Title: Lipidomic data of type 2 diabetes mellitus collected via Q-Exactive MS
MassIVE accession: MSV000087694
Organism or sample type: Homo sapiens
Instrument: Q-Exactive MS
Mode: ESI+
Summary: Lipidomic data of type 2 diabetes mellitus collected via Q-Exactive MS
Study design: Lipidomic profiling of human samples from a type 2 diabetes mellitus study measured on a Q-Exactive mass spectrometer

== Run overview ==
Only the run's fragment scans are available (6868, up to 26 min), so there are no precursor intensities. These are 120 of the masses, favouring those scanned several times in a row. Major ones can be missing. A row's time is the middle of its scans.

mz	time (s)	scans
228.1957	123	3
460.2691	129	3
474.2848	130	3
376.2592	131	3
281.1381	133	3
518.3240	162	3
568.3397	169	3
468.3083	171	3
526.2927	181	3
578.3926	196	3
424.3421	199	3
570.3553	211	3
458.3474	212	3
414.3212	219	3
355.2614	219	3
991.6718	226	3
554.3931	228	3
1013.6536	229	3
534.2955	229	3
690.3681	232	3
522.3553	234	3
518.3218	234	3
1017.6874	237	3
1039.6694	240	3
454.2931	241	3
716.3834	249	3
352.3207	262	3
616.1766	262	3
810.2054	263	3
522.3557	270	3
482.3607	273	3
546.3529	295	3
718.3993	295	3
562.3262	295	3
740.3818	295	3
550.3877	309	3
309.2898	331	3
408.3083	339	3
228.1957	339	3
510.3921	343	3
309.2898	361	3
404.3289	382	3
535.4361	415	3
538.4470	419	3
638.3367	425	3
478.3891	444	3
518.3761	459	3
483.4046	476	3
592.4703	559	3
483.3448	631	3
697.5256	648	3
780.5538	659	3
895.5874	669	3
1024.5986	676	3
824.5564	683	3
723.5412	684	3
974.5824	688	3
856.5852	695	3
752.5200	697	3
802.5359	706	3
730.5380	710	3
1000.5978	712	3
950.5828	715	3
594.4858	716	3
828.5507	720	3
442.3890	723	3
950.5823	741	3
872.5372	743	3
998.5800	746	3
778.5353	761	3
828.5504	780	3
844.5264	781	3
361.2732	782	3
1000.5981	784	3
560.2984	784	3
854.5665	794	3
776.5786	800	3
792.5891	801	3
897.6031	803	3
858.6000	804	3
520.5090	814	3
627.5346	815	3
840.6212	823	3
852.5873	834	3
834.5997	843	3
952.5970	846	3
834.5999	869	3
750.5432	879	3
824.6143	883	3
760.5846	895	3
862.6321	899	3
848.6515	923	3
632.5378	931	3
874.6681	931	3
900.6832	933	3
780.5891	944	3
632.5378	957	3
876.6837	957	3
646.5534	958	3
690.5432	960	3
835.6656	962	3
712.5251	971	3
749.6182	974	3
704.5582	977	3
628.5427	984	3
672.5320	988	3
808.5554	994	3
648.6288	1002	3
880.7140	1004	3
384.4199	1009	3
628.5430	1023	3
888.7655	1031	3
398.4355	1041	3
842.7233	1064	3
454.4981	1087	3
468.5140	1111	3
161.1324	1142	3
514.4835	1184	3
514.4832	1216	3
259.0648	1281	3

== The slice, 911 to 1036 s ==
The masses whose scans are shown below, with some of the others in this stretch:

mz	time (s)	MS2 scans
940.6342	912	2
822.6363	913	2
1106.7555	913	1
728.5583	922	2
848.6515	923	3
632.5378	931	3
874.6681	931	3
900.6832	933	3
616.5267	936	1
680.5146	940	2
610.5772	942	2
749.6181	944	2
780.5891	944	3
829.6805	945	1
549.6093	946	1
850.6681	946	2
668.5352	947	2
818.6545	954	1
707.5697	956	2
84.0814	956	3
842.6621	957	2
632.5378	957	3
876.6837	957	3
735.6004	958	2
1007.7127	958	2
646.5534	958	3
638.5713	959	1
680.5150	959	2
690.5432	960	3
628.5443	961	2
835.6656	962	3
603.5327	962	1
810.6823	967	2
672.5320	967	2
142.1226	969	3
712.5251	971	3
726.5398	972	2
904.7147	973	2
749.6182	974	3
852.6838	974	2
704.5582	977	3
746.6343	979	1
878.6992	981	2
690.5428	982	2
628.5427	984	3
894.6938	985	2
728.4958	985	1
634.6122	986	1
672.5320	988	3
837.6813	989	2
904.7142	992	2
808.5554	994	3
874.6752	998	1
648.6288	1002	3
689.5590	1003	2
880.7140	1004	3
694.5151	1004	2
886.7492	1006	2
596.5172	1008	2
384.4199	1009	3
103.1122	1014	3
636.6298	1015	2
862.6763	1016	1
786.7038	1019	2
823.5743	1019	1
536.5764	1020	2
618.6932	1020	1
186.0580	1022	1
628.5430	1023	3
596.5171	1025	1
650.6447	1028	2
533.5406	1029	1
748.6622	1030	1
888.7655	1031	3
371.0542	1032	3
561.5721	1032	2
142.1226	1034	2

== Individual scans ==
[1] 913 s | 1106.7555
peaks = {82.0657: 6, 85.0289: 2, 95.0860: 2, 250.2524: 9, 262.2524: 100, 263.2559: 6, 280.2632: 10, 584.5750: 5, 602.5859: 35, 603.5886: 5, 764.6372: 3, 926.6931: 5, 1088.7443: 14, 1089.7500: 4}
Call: Composition C58H108NO18+; not identified further.

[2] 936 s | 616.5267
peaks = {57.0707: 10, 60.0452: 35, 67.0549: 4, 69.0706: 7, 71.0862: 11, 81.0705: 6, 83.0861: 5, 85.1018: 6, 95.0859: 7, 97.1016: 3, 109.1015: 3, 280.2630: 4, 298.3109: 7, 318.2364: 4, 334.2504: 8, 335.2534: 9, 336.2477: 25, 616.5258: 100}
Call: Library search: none. Formula: undetermined. Small ions: 109.1015 C8H13+, 97.1016 C7H13+, 95.0859 C7H11+, 85.1018 C6H13+, 83.0861 C6H11+, 81.0705 C6H9+, 71.0862 C5H11+, 69.0706 C5H9+, 67.0549 C5H7+.

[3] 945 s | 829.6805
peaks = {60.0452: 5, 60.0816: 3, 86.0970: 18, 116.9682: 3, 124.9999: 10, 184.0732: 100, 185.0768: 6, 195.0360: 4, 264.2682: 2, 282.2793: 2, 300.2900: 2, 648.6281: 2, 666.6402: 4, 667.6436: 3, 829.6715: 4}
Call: Ion formula probably C47H94N2O7P+.
Assigned peaks:
  60.0452: C2H6NO+
  86.0970: C5H12N+
  124.9999: C2H6O4P+
  184.0732: C5H15NO4P+
  666.6402: C42H84NO4+

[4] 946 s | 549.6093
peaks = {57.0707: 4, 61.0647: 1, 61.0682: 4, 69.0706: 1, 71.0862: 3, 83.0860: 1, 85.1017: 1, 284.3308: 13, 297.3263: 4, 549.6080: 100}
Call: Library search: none. Formula: undetermined. Small ions: 85.1017 C6H13+, 83.0860 C6H11+, 71.0862 C5H11+, 61.0647 C3H9O+.

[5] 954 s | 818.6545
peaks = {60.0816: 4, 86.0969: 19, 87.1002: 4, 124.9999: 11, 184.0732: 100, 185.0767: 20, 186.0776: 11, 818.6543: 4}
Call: Probably PC 38:1, C46H90NO8P, as [M+H]+. What was isolated is the M+2 isotope of that ion.

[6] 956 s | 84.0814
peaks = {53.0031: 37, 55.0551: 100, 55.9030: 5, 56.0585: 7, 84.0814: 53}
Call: Ion formula probably C5H10N+.
Assigned peaks:
  55.0551: C4H7+
  84.0814: C5H10N+ (precursor)

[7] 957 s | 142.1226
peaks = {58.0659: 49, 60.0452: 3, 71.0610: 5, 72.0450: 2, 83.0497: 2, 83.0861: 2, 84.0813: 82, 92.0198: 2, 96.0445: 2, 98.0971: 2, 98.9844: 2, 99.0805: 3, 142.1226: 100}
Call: C8H16NO+; most likely C8H15NO as [M+H]+. No structure assigned.
Assigned peaks:
  58.0659: C3H8N+
  84.0813: C5H10N+
  142.1226: C8H16NO+ (precursor)

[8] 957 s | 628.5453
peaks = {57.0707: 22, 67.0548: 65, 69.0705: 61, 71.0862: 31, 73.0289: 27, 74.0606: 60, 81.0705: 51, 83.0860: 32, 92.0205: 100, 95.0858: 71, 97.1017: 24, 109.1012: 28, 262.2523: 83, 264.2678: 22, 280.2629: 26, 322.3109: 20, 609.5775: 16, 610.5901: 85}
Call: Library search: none. Formula: undetermined. Small ions: 109.1012 C8H13+, 97.1017 C7H13+, 95.0858 C7H11+, 83.0860 C6H11+, 81.0705 C6H9+, 74.0606 C3H8NO+, 73.0289 C3H5O2+, 71.0862 C5H11+, 69.0705 C5H9+, 67.0548 C5H7+.

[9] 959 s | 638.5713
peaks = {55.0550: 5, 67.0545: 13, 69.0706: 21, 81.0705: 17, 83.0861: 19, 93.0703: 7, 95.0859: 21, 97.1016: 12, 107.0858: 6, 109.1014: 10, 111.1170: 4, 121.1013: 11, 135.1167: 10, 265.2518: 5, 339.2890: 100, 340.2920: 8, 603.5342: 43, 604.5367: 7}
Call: diacylglycerol; DG 18:1_18:1; C39H72O5; [M+NH4]+. Chain lengths come from the fragments; sn-positions and double-bond positions are open.
Assigned peaks:
  55.0550: C4H7+
  67.0545: C5H7+
  69.0706: C5H9+
  81.0705: C6H9+
  83.0861: C6H11+
  93.0703: C7H9+
  95.0859: C7H11+
  97.1016: C7H13+
  107.0858: C8H11+
  109.1014: C8H13+
  111.1170: C8H15+
  121.1013: C9H13+
  135.1167: C10H15+

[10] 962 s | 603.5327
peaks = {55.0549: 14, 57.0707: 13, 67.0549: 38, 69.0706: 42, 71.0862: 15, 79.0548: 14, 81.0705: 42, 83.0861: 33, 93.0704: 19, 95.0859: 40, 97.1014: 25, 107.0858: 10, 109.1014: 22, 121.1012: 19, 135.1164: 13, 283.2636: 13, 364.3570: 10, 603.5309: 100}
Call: Appears at about the same time as scan 9, and together they fit one molecule, C39H72O5, as [M+NH4]+ there and [M+H-H2O]+ here. Without that clue: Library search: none. Formula candidates: C39H71O4+, score 0.38. Small ions: 121.1012 C9H13+, 109.1014 C8H13+, 107.0858 C8H11+, 97.1014 C7H13+, 95.0859 C7H11+, 93.0704 C7H9+, 83.0861 C6H11+, 81.0705 C6H9+, 79.0548 C6H7+, 71.0862 C5H11+, 69.0706 C5H9+, 67.0549 C5H7+, 55.0549 C4H7+.

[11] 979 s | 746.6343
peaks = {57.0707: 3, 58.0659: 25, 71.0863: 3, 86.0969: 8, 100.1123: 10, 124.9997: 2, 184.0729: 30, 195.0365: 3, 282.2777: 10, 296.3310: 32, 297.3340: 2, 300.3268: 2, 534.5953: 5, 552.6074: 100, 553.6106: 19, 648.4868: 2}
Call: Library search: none. Formula: undetermined. Small ions: 100.1123 C6H14N+, 86.0969 C5H12N+, 58.0659 C3H8N+.

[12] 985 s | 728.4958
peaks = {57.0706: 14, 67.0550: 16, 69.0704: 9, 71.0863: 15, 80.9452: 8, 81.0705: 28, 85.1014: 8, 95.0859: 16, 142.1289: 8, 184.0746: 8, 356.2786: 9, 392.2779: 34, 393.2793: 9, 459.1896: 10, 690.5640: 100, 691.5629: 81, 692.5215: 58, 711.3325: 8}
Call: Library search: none. Formula: undetermined. Neutral losses: HCl to 692.5215. Small ions: 95.0859 C7H11+, 85.1014 C6H13+, 81.0705 C6H9+, 71.0863 C5H11+, 69.0704 C5H9+, 67.0550 C5H7+, 57.0706 C4H9+.

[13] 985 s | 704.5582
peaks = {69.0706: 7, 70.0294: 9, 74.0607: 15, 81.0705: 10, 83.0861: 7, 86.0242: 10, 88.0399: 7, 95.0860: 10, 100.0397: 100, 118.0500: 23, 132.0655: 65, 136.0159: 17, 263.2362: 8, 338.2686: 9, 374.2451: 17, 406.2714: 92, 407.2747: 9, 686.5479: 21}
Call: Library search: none. Formula candidates: C41H74N3O6+, score 0.34. Small ions: 132.0655 C5H10NO3+, 118.0500 C4H8NO3+, 100.0397 C4H6NO2+, 95.0860 C7H11+, 88.0399 C3H6NO2+, 86.0242 C3H4NO2+, 83.0861 C6H11+, 81.0705 C6H9+, 74.0607 C3H8NO+, 70.0294 C3H4NO+, 69.0706 C5H9+.

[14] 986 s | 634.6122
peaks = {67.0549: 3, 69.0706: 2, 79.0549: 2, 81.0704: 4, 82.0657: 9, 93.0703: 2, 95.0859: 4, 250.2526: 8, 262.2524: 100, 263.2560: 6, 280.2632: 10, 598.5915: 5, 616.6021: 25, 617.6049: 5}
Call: Composition C41H80NO3+; not identified further.

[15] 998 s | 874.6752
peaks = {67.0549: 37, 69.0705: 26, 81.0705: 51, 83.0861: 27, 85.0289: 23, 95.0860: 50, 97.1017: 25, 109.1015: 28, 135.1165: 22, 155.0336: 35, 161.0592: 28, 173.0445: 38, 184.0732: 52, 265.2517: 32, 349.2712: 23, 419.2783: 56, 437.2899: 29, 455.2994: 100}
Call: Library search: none. Formula: undetermined. Small ions: 109.1015 C8H13+, 97.1017 C7H13+, 95.0860 C7H11+, 85.0289 C4H5O2+, 83.0861 C6H11+, 81.0705 C6H9+, 69.0705 C5H9+, 67.0549 C5H7+.

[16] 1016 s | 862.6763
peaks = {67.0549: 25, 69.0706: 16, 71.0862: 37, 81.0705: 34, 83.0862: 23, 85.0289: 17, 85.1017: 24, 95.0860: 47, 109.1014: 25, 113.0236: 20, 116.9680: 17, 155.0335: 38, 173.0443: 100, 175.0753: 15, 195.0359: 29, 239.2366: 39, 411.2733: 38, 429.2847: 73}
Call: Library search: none. Formula: undetermined. Small ions: 113.0236 C5H5O3+, 109.1014 C8H13+, 95.0860 C7H11+, 85.1017 C6H13+, 85.0289 C4H5O2+, 83.0862 C6H11+, 81.0705 C6H9+, 71.0862 C5H11+, 69.0706 C5H9+, 67.0549 C5H7+.

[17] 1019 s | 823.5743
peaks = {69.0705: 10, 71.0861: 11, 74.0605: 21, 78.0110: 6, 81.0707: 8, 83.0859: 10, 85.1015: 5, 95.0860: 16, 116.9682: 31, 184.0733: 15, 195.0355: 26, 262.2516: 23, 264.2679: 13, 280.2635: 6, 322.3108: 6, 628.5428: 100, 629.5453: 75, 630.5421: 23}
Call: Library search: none. Formula: undetermined. Small ions: 95.0860 C7H11+, 85.1015 C6H13+, 83.0859 C6H11+, 81.0707 C6H9+, 74.0605 C3H8NO+, 71.0861 C5H11+, 69.0705 C5H9+.

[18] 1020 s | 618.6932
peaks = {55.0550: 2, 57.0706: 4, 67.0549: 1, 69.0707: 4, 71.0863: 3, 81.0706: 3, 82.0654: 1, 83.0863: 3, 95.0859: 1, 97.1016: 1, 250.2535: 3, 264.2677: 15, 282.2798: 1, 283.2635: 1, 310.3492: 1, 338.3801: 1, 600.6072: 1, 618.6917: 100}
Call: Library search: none. Formula: undetermined. Small ions: 97.1016 C7H13+, 95.0859 C7H11+, 83.0863 C6H11+, 82.0654 C5H8N+, 81.0706 C6H9+, 71.0863 C5H11+, 67.0549 C5H7+, 57.0706 C4H9+.

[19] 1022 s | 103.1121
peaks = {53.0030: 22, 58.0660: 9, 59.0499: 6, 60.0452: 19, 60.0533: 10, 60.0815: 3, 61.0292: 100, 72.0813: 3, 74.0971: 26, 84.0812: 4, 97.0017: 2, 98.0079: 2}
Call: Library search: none. Formula: undetermined. Small ions: 74.0971 C4H12N+, 59.0499 C3H7O+.

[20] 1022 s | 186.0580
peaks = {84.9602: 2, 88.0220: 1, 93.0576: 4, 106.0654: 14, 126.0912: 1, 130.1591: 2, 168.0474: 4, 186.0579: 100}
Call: Ion formula probably C8H12NO2S+.
Assigned peaks:
  88.0220: C3H6NS+
  93.0576: C6H7N+•
  106.0654: C7H8N+
  126.0912: C7H12NO+
  168.0474: C8H10NOS+
  186.0579: C8H12NO2S+ (precursor)

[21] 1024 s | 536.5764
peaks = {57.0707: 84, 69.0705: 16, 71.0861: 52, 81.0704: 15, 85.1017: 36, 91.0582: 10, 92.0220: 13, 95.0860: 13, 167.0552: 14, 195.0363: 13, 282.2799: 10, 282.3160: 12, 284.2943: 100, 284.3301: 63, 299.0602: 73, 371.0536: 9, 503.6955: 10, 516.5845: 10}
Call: Composition C36H74NO+; not identified further. A better scan would help confirm this.

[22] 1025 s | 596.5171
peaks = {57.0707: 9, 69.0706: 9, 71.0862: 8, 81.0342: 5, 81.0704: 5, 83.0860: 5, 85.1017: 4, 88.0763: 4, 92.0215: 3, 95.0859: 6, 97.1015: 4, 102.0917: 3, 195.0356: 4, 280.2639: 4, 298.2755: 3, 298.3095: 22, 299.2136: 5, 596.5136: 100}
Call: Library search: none. Formula: undetermined. Small ions: 102.0917 C5H12NO+, 97.1015 C7H13+, 95.0859 C7H11+, 88.0763 C4H10NO+, 85.1017 C6H13+, 83.0860 C6H11+, 81.0704 C6H9+, 81.0342 C5H5O+, 71.0862 C5H11+, 69.0706 C5H9+.

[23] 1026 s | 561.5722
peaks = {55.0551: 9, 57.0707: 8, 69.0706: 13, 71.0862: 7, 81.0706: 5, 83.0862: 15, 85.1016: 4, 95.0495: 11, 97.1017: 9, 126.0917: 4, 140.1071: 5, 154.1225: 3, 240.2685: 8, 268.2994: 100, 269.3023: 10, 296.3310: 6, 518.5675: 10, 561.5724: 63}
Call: Ion formula probably C37H73N2O+.

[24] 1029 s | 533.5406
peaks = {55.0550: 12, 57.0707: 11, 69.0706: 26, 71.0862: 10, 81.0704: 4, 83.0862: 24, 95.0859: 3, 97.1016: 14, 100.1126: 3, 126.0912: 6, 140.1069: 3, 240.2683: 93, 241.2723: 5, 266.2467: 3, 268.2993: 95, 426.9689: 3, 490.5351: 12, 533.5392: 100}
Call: Ion formula probably C35H69N2O+.

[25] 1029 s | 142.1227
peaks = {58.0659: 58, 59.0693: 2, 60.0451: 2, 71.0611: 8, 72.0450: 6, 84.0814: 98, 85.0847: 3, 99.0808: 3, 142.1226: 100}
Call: C8H16NO+; most likely C8H15NO as [M+H]+. No structure assigned.
Assigned peaks:
  58.0659: C3H8N+
  72.0450: C3H6NO+
  84.0814: C5H10N+
  142.1226: C8H16NO+ (precursor)

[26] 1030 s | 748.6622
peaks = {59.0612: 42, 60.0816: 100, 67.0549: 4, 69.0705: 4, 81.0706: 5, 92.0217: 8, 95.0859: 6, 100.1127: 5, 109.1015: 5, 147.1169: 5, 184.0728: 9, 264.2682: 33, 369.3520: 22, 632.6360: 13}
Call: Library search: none. Formula: undetermined. Small ions: 147.1169 C11H15+, 100.1127 C6H14N+, 95.0859 C7H11+, 81.0706 C6H9+.

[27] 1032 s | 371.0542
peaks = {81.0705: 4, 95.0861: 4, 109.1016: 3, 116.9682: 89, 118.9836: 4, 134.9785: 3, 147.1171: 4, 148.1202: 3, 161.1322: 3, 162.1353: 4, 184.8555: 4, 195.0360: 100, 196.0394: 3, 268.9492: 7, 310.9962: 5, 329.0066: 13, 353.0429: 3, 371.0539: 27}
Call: Likely metal adduct ion.

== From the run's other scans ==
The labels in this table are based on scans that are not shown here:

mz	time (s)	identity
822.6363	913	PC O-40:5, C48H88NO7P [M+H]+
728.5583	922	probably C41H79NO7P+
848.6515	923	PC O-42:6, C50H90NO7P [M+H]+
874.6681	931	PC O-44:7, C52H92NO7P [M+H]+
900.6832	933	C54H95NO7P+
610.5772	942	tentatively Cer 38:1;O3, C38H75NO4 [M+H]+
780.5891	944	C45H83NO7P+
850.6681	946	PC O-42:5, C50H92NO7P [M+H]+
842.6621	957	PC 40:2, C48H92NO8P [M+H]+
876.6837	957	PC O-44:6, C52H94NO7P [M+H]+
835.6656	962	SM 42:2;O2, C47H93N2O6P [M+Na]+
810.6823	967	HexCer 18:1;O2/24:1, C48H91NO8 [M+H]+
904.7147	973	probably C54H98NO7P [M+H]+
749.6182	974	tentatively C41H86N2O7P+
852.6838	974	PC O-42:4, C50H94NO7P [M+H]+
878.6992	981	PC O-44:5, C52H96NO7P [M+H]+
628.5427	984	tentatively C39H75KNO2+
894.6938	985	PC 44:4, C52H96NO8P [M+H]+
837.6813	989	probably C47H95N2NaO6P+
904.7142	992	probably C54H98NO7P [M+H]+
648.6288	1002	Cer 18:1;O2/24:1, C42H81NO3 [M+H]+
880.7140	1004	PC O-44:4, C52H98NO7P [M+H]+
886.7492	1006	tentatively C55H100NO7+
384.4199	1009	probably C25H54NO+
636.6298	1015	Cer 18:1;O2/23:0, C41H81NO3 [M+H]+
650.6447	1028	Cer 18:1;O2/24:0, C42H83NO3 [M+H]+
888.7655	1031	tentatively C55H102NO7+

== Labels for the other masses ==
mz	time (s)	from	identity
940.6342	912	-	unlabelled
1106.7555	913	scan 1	probably C58H108NO18+
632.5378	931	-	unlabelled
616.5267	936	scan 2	unlabelled
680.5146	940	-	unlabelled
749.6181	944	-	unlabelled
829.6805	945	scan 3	tentatively C47H94N2O7P+
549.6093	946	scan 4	unlabelled
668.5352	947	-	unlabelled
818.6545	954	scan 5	perhaps an isotope peak of C46H91NO8P+
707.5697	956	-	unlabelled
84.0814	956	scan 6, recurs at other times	tentatively C5H10N+ (perhaps background, or a peak's tail)
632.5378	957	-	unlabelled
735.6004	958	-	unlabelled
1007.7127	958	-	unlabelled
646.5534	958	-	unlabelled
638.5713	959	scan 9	DG 18:1_18:1, C39H72O5 [M+NH4]+
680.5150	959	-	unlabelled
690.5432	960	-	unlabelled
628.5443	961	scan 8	unlabelled
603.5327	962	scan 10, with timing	probably [M+H-H2O]+ of the molecule that gives 638.5713 (DG 18:1_18:1)
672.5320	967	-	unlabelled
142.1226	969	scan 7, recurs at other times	probably C8H15NO [M+H]+ (perhaps background, or a peak's tail)
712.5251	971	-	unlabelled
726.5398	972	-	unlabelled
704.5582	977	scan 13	unlabelled
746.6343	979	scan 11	unlabelled
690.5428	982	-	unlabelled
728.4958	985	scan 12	unlabelled
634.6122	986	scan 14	probably C41H80NO3+
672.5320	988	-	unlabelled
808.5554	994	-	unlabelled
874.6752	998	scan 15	unlabelled
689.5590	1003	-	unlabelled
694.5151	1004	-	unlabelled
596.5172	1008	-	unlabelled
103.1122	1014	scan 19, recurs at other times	unlabelled (perhaps background, or a peak's tail)
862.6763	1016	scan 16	unlabelled
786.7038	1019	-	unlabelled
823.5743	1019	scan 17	unlabelled
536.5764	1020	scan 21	probably C36H74NO+
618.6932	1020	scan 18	unlabelled
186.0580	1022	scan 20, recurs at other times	tentatively C8H12NO2S+ (perhaps background, or a peak's tail)
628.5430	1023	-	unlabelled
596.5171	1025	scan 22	unlabelled
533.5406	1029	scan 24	tentatively C35H69N2O+
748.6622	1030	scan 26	unlabelled
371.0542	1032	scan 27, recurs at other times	probably a metal adduct ion (perhaps background, or a peak's tail)
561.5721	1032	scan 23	tentatively C37H73N2O+
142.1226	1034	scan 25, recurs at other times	probably C8H15NO [M+H]+ (perhaps background, or a peak's tail)

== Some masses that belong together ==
- At 959 s, 2 masses probably come from one molecule, DG 18:1_18:1 (C39H72O5): 638.5713 [M+NH4]+ and 603.5327 [M+H-H2O]+.